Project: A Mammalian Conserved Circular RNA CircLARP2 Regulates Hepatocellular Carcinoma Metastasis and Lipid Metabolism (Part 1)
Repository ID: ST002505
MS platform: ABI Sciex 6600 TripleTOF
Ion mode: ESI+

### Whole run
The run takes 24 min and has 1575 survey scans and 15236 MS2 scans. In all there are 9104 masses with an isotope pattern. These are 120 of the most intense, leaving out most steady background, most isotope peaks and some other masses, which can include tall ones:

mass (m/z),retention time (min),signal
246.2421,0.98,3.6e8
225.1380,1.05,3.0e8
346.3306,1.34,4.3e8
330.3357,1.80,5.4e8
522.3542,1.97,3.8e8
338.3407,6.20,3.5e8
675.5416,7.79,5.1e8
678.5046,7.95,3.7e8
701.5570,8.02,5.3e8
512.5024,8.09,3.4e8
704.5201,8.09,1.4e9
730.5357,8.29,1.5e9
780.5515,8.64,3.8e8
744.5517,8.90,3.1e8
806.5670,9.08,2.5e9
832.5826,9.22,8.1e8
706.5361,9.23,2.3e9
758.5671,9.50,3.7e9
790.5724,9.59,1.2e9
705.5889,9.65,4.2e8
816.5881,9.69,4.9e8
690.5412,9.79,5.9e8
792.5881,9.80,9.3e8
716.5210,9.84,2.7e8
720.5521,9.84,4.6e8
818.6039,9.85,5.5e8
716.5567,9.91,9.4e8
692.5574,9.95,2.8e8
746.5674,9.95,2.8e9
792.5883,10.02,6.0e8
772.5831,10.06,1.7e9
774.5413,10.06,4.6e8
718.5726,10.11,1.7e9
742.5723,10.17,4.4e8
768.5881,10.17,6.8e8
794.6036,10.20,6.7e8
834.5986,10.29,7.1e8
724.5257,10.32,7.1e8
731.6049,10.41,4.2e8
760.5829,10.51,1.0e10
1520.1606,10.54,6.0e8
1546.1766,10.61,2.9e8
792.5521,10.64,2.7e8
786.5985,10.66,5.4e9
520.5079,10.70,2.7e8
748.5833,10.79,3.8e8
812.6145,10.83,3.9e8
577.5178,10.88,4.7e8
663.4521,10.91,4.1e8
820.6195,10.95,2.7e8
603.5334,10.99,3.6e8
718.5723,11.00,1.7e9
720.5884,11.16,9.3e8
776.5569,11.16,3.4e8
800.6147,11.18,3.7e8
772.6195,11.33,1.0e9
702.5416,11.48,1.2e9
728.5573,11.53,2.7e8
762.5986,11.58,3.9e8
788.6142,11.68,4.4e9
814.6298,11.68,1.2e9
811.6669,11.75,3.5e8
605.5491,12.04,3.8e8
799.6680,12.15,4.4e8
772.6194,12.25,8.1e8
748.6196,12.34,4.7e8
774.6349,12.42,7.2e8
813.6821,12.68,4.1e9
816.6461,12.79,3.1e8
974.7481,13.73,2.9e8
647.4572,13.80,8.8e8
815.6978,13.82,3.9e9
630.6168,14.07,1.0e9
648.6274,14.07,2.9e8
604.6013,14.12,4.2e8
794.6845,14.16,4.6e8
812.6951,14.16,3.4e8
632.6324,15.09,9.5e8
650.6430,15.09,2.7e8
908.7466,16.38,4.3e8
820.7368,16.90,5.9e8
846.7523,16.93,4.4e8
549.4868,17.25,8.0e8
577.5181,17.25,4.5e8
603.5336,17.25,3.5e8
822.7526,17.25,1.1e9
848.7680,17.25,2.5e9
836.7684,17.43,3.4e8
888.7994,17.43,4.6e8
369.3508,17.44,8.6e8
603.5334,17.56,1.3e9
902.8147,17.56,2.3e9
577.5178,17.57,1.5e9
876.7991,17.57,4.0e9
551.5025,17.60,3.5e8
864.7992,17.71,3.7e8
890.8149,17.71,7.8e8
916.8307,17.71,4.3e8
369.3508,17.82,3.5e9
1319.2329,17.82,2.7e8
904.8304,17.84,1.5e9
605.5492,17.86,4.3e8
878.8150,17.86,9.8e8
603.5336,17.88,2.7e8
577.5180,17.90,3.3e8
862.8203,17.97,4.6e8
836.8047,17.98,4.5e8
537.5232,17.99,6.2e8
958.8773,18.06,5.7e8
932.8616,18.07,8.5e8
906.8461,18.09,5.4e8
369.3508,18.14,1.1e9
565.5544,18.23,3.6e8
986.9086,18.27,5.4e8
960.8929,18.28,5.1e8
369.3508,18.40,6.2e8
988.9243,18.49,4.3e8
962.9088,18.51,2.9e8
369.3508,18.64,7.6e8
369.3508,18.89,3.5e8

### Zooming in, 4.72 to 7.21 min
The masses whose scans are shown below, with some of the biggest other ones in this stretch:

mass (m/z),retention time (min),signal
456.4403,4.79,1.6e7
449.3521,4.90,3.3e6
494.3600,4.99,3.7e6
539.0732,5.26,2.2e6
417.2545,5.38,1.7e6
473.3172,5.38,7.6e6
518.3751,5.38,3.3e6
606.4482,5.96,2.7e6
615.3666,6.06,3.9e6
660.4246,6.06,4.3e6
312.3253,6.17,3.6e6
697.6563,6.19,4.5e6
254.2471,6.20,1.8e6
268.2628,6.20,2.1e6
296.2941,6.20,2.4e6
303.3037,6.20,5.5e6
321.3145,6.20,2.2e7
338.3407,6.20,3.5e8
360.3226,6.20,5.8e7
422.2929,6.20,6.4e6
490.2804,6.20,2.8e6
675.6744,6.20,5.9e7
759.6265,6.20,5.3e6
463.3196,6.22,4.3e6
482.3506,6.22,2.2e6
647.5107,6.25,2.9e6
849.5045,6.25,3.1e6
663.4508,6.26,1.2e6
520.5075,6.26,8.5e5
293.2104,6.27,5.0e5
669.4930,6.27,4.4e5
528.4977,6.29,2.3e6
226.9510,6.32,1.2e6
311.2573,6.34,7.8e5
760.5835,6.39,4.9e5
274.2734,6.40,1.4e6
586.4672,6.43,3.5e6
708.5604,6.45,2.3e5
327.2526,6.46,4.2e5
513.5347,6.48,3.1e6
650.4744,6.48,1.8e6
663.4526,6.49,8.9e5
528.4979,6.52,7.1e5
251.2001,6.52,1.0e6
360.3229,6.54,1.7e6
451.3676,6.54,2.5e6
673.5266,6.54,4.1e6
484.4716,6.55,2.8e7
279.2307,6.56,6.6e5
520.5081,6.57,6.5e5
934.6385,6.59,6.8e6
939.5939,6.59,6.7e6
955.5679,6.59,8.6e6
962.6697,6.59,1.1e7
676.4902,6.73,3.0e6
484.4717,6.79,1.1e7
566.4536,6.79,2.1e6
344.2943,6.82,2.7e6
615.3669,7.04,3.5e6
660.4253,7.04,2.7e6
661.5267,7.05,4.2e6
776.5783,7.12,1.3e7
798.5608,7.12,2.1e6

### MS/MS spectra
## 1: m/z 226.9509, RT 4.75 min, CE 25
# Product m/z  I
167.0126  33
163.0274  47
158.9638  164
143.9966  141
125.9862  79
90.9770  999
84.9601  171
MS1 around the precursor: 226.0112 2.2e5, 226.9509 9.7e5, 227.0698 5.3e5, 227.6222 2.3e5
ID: Likely salt cluster ion.

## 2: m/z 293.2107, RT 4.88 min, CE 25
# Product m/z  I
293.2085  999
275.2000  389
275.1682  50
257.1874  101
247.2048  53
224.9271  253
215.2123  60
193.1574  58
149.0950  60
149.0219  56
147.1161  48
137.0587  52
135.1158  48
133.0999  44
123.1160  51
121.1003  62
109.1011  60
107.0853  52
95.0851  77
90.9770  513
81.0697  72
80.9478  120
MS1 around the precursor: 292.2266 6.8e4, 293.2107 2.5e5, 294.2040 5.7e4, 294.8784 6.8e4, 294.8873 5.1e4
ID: Neutral losses: H2O to 275.2000. Fragments with one fitting formula: 109.1011 C8H13+, 107.0853 C8H11+, 95.0851 C7H11+, 81.0697 C6H9+. Formula: undetermined. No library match.

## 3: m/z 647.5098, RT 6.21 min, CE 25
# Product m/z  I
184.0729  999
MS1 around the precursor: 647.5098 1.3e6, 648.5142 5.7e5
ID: Ion C35H72N2O6P+, likely [M+H]+ of C35H71N2O6P; structure open. Class: Sphingolipids.
Annotated peaks:
m/z 184.0729 C5H15NO4P+

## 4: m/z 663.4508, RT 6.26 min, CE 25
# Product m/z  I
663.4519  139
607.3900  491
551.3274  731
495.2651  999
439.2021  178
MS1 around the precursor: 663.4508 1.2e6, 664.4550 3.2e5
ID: Neutral formula C42H63O4P ([M+H]+); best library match Tris(2,4-di-tert-butylphenyl)phosphate, SMILES CC(C)(C)c1cc(C(C)(C)C)ccc1OP(=O)(Oc1ccc(C(C)(C)C)cc1C(C)(C)C)Oc1ccc(C(C)(C)C)cc1C(C)(C)C.
Annotated peaks:
m/z 663.4519 precursor
m/z 607.3900 C38H56O4P+
m/z 551.3274 C34H48O4P+
m/z 495.2651 C30H40O4P+

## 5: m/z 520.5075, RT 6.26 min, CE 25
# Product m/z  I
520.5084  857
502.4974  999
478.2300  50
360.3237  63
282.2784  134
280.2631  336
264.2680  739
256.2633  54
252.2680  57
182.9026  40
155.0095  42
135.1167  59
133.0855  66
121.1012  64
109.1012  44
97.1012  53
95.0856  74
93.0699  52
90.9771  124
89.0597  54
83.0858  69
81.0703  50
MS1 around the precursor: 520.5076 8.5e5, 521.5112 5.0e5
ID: Cer 18:1;O2/16:0, C34H67NO3, [M+H-H2O]+; ceramide by its class-specific fragments.
Annotated peaks:
m/z 520.5084 precursor
m/z 502.4974 C34H64NO+
m/z 282.2784 C18H36NO+
m/z 280.2631 C18H34NO+
m/z 264.2680 C18H34N+
m/z 256.2633 C16H34NO+
m/z 252.2680 C17H34N+
m/z 135.1167 C10H15+
m/z 121.1012 C9H13+
m/z 109.1012 C8H13+
m/z 97.1012 C7H13+
m/z 95.0856 C7H11+
m/z 93.0699 C7H9+
m/z 83.0858 C6H11+
m/z 81.0703 C6H9+

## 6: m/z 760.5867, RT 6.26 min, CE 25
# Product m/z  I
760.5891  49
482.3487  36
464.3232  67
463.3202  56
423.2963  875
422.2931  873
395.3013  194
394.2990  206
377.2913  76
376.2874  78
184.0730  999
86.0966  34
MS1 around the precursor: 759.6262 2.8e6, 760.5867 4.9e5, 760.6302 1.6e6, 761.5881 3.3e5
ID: Best ion formula, uncertain: C42H83NO8P+. The spectrum may be mixed.

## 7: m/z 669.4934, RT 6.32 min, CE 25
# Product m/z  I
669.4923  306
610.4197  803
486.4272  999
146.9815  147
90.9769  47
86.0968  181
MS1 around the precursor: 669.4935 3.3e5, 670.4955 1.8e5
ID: Appears at about the same time as scan 3, and the two masses fit one molecule, C35H71N2O6P, as [M+H]+ there and [M+Na]+ here. A weak lead: SM 30:1;O2, C35H71N2O6P, [M+Na]+.
Annotated peaks:
m/z 669.4923 precursor
m/z 610.4197 C32H62NNaO6P+
m/z 486.4272 C30H57NNaO2+
m/z 146.9815 C2H5NaO4P+
m/z 86.0968 C5H12N+

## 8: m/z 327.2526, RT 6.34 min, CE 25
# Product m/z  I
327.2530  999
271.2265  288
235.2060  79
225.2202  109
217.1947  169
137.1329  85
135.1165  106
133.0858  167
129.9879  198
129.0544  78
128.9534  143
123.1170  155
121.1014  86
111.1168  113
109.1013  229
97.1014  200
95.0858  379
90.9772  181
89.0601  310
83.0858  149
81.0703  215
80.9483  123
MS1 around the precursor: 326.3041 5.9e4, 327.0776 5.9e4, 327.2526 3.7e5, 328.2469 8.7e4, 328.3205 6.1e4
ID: Composition C19H35O4+; not identified further.
Annotated peaks:
m/z 327.2530 precursor
m/z 271.2265 C16H31O3+
m/z 235.2060 C16H27O+
m/z 217.1947 C16H25+
m/z 137.1329 C10H17+
m/z 135.1165 C10H15+
m/z 129.0544 C6H9O3+
m/z 123.1170 C9H15+
m/z 121.1014 C9H13+
m/z 111.1168 C8H15+
m/z 109.1013 C8H13+
m/z 97.1014 C7H13+
m/z 95.0858 C7H11+
m/z 83.0858 C6H11+
m/z 81.0703 C6H9+

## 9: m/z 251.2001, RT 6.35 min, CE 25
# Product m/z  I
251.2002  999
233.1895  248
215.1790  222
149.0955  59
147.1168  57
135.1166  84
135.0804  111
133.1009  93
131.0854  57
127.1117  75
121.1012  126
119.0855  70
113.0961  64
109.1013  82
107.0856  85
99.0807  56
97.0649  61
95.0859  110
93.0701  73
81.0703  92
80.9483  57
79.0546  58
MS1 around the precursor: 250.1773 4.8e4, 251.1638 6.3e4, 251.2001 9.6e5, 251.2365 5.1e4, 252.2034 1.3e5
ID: Composition C16H27O2+; not identified further.
Annotated peaks:
m/z 251.2002 precursor
m/z 233.1895 C16H25O+
m/z 215.1790 C16H23+
m/z 149.0955 C10H13O+
m/z 147.1168 C11H15+
m/z 135.1166 C10H15+
m/z 135.0804 C9H11O+
m/z 133.1009 C10H13+
m/z 131.0854 C10H11+
m/z 127.1117 C8H15O+
m/z 121.1012 C9H13+
m/z 119.0855 C9H11+
m/z 113.0961 C7H13O+
m/z 109.1013 C8H13+
m/z 107.0856 C8H11+
m/z 99.0807 C6H11O+
m/z 97.0649 C6H9O+
m/z 95.0859 C7H11+
m/z 93.0701 C7H9+
m/z 81.0703 C6H9+
m/z 79.0546 C6H7+

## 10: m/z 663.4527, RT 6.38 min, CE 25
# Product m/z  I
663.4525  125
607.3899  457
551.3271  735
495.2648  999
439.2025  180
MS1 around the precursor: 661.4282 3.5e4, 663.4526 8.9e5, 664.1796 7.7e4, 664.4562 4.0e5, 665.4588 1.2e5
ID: [M+H]+, C42H63O4P, CC(C)(C)c1ccc(OP(=O)(Oc2ccc(C(C)(C)C)cc2C(C)(C)C)Oc2ccc(C(C)(C)C)cc2C(C)(C)C)c(C(C)(C)C)c1, Tris(2,4-di-tert-butylphenyl)phosphate [level 2].
Annotated peaks:
m/z 663.4525 precursor
m/z 607.3899 C38H56O4P+
m/z 495.2648 C30H40O4P+
m/z 439.2025 C26H32O4P+

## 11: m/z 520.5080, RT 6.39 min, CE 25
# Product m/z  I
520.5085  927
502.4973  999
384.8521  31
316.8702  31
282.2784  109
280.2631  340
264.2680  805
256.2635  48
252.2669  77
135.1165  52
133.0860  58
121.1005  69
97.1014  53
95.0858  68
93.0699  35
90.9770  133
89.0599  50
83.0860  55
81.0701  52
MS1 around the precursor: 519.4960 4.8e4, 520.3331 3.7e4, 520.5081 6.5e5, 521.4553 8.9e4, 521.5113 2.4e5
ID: Cer 18:1;O2/16:0, C34H67NO3, [M+H-H2O]+; ceramide by its class-specific fragments.
Annotated peaks:
m/z 520.5085 precursor
m/z 502.4973 C34H64NO+
m/z 282.2784 C18H36NO+
m/z 280.2631 C18H34NO+
m/z 264.2680 C18H34N+
m/z 256.2635 C16H34NO+
m/z 135.1165 C10H15+
m/z 121.1005 C9H13+
m/z 97.1014 C7H13+
m/z 95.0858 C7H11+
m/z 83.0860 C6H11+
m/z 81.0701 C6H9+

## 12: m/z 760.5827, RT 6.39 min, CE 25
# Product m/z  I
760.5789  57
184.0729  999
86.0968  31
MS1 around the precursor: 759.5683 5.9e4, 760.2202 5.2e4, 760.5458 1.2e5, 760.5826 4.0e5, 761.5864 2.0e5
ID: Ion C42H83NO8P+, likely [M+H]+ of C42H82NO8P; structure open. Class: Glycerophospholipids.
Annotated peaks:
m/z 760.5789 precursor
m/z 184.0729 C5H15NO4P+

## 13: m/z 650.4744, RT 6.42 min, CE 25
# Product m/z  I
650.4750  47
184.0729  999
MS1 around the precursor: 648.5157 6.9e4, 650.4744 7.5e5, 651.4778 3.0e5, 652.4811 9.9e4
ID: Composition C34H69NO8P+; not identified further.
Annotated peaks:
m/z 650.4750 precursor
m/z 184.0729 C5H15NO4P+

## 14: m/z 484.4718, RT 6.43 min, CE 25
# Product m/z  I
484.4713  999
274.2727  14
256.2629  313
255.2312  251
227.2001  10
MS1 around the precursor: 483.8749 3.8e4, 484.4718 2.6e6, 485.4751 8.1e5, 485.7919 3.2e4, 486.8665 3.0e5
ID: Composition C30H62NO3+; not identified further.
Annotated peaks:
m/z 484.4713 precursor
m/z 256.2629 C16H34NO+
m/z 255.2312 C16H31O2+

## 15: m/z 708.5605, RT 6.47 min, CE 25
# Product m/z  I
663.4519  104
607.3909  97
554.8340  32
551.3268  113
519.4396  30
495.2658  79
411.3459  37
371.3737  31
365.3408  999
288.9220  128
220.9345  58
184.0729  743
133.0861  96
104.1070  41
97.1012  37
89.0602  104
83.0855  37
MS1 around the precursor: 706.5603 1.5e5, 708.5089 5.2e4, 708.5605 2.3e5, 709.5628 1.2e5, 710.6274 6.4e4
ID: Fragments with one fitting formula: 133.0861 C6H13O3+, 89.0602 C4H9O2+. Formula: undetermined. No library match.

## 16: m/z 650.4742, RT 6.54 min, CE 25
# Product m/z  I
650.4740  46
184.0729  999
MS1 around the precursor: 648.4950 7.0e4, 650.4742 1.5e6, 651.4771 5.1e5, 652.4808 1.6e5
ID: Composition C34H69NO8P+; not identified further. Class: Glycerophospholipids.
Annotated peaks:
m/z 650.4740 precursor
m/z 184.0729 C5H15NO4P+

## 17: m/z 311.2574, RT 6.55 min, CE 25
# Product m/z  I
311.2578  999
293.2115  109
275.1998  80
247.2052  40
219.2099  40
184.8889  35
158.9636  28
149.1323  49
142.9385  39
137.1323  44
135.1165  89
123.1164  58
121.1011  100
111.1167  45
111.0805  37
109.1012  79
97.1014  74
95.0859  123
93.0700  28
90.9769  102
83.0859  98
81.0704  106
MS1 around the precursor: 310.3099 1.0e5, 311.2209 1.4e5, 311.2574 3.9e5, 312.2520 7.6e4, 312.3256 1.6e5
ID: A weak lead: MG 16:1, C19H36O4, [M+H-H2O]+.
Annotated peaks:
m/z 311.2578 precursor
m/z 247.2052 C17H27O+
m/z 149.1323 C11H17+
m/z 137.1323 C10H17+
m/z 135.1165 C10H15+
m/z 123.1164 C9H15+
m/z 121.1011 C9H13+
m/z 111.1167 C8H15+
m/z 111.0805 C7H11O+
m/z 109.1012 C8H13+
m/z 97.1014 C7H13+
m/z 95.0859 C7H11+
m/z 93.0700 C7H9+
m/z 83.0859 C6H11+
m/z 81.0704 C6H9+

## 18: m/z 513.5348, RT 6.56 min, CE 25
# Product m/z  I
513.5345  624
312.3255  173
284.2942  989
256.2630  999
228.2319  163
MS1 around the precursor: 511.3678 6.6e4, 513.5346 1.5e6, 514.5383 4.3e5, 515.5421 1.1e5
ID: Ranked ion formulas (unconfirmed): C32H69N2O2+ 0.72. If right, neutral C32H68N2O2, [M+H]+. Under C32H69N2O2+: assigned ions: 312.3255 C20H42NO+, 284.2942 C18H38NO+, 256.2630 C16H34NO+, 228.2319 C14H30NO+. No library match.

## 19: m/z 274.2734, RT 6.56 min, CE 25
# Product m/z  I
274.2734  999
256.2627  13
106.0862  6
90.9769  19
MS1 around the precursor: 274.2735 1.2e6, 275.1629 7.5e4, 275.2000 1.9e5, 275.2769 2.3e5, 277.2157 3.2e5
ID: Composition C16H36NO2+; not identified further.

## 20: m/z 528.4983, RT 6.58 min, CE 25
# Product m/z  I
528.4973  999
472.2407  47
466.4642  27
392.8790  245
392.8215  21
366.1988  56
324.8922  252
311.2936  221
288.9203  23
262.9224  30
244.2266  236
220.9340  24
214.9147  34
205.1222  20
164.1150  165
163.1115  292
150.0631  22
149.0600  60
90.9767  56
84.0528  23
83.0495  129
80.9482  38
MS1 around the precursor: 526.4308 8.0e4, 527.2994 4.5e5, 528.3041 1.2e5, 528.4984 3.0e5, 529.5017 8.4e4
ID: Fragments with one fitting formula: 163.1115 C11H15O+, 83.0495 C5H7O+. Formula: undetermined. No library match.

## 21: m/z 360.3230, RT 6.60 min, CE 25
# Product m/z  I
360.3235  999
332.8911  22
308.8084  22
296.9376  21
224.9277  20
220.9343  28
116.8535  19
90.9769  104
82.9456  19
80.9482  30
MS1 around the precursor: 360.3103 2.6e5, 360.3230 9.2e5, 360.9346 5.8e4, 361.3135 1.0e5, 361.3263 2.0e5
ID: Composition C22H43NNaO+; not identified further. This ion alone may not settle the call.

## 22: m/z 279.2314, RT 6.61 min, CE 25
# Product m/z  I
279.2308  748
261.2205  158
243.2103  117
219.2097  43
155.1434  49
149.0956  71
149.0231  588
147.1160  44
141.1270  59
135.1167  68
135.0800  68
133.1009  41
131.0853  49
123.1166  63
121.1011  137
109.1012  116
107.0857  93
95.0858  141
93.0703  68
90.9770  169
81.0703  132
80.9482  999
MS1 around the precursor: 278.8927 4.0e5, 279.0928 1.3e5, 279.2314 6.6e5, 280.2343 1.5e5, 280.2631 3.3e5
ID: Composition C18H31O2+; not identified further.

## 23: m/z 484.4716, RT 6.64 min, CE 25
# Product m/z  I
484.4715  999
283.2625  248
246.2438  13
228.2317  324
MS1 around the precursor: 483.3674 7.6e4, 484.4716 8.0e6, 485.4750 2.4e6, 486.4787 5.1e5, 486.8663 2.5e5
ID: Best ion formula, uncertain: C30H62NO3+.
Candidates for C30H61NO3 [M+H]+, with the chance of each:
0.10 CCCCCCCCCCCCCCCC(=O)OCCN(CCO)CCCCCCCCCC (in silico)
0.90 something else
Annotated peaks:
m/z 484.4715 precursor
m/z 283.2625 C18H35O2+
m/z 228.2317 C14H30NO+

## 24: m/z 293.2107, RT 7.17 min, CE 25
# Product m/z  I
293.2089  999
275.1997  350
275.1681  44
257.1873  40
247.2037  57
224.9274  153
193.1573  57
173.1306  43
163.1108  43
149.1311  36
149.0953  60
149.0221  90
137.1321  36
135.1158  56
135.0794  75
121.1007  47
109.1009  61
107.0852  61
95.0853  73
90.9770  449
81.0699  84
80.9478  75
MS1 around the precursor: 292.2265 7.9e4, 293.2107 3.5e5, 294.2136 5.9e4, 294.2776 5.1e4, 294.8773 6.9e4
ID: Fragments with one fitting formula: 137.1321 C10H17+, 109.1009 C8H13+, 107.0852 C8H11+, 95.0853 C7H11+, 81.0699 C6H9+. Formula: undetermined. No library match.

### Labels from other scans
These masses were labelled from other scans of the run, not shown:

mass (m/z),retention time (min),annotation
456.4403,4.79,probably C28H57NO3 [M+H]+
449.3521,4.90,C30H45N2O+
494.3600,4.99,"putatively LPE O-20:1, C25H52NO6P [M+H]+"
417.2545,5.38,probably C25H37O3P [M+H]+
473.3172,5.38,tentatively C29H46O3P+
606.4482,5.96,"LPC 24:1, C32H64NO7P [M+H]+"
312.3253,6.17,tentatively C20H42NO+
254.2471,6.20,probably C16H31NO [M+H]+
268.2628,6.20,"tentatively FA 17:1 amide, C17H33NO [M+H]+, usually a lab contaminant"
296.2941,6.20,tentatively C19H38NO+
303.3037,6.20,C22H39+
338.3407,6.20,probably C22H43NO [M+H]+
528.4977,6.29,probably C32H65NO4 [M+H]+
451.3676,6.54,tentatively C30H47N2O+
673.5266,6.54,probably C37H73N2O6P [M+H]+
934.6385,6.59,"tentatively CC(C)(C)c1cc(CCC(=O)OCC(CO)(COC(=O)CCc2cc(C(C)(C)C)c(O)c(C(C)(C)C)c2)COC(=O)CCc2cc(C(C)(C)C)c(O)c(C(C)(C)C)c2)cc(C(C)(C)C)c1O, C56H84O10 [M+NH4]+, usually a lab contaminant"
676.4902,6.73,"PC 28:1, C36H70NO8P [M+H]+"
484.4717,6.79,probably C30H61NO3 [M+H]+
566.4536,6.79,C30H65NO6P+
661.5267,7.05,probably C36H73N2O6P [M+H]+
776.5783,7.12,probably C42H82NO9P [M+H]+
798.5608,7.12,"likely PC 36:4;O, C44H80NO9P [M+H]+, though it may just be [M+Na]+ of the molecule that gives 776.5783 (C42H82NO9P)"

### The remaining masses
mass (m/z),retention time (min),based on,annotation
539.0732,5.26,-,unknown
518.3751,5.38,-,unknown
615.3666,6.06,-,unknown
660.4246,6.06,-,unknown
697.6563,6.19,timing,probably [2M+Na]+ of the molecule that gives 338.3407 (C22H43NO)
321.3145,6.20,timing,probably [M+H-NH3]+ of the molecule that gives 338.3407 (C22H43NO)
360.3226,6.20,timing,probably [M+Na]+ of the molecule that gives 338.3407 (C22H43NO)
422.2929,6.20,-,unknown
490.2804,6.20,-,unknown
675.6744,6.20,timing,probably [2M+H]+ of the molecule that gives 338.3407 (C22H43NO)
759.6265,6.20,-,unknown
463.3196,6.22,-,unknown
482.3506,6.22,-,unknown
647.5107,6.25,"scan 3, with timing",probably [M+H]+ of the molecule that gives 669.4930 (tentatively SM 30:1;O2)
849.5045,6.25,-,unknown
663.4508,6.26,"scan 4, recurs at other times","putatively Tris(2,4-di-tert-butylphenyl)phosphate, C42H63O4P [M+H]+, usually a lab contaminant (perhaps background, or a peak's tail)"
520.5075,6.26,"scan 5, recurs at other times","Cer 18:1;O2/16:0, C34H67NO3 [M+H-H2O]+ (perhaps background, or a peak's tail)"
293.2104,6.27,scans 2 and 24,unknown
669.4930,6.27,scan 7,"tentatively SM 30:1;O2, C35H71N2O6P [M+Na]+"
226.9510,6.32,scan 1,probably a salt cluster ion
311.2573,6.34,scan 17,"tentatively MG 16:1, C19H36O4 [M+H-H2O]+"
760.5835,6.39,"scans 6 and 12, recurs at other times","probably C42H82NO8P [M+H]+ (perhaps background, or a peak's tail)"
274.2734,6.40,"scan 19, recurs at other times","probably C16H36NO2+ (perhaps background, or a peak's tail)"
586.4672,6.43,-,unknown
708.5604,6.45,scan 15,unknown
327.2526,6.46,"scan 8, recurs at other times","C19H35O4+ (perhaps background, or a peak's tail)"
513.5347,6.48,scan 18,unknown
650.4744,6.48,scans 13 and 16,C34H69NO8P+
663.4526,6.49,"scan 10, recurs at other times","putatively Tris(2,4-di-tert-butylphenyl)phosphate, C42H63O4P [M+H]+, usually a lab contaminant (perhaps background, or a peak's tail)"
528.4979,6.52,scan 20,unknown
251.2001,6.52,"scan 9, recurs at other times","C16H27O2+ (perhaps background, or a peak's tail)"
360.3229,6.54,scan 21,probably C22H43NNaO+
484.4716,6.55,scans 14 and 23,C30H62NO3+
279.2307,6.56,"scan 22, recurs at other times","probably C18H31O2+ (perhaps background, or a peak's tail)"
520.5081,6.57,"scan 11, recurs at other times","Cer 18:1;O2/16:0, C34H67NO3 [M+H-H2O]+ (perhaps background, or a peak's tail)"
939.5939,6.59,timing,"probably [M+Na]+ of the molecule that gives 934.6385 (C56H84O10), usually a lab contaminant"
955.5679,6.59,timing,"probably [M+K]+ of the molecule that gives 934.6385 (C56H84O10), usually a lab contaminant"
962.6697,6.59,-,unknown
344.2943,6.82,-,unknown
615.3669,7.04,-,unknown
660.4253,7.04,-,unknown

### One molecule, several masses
- At 6.20 min, 5 masses probably come from one molecule, C22H43NO: 338.3407 [M+H]+, 360.3226 [M+Na]+, 675.6744 [2M+H]+, 697.6563 [2M+Na]+ and 321.3145 [M+H-NH3]+.
- At 6.27 min, 2 masses probably come from one molecule, tentatively SM 30:1;O2 (C35H71N2O6P): 669.4930 [M+Na]+ and 647.5107 [M+H]+.
- At 6.59 min, 3 masses probably come from one molecule, tentatively CC(C)(C)c1cc(CCC(=O)OCC(CO)(COC(=O)CCc2cc(C(C)(C)C)c(O)c(C(C)(C)C)c2)COC(=O)CCc2cc(C(C)(C)C)c(O)c(C(C)(C)C)c2)cc(C(C)(C)C)c1O (C56H84O10), usually a lab contaminant: 934.6385 [M+NH4]+, 939.5939 [M+Na]+ and 955.5679 [M+K]+.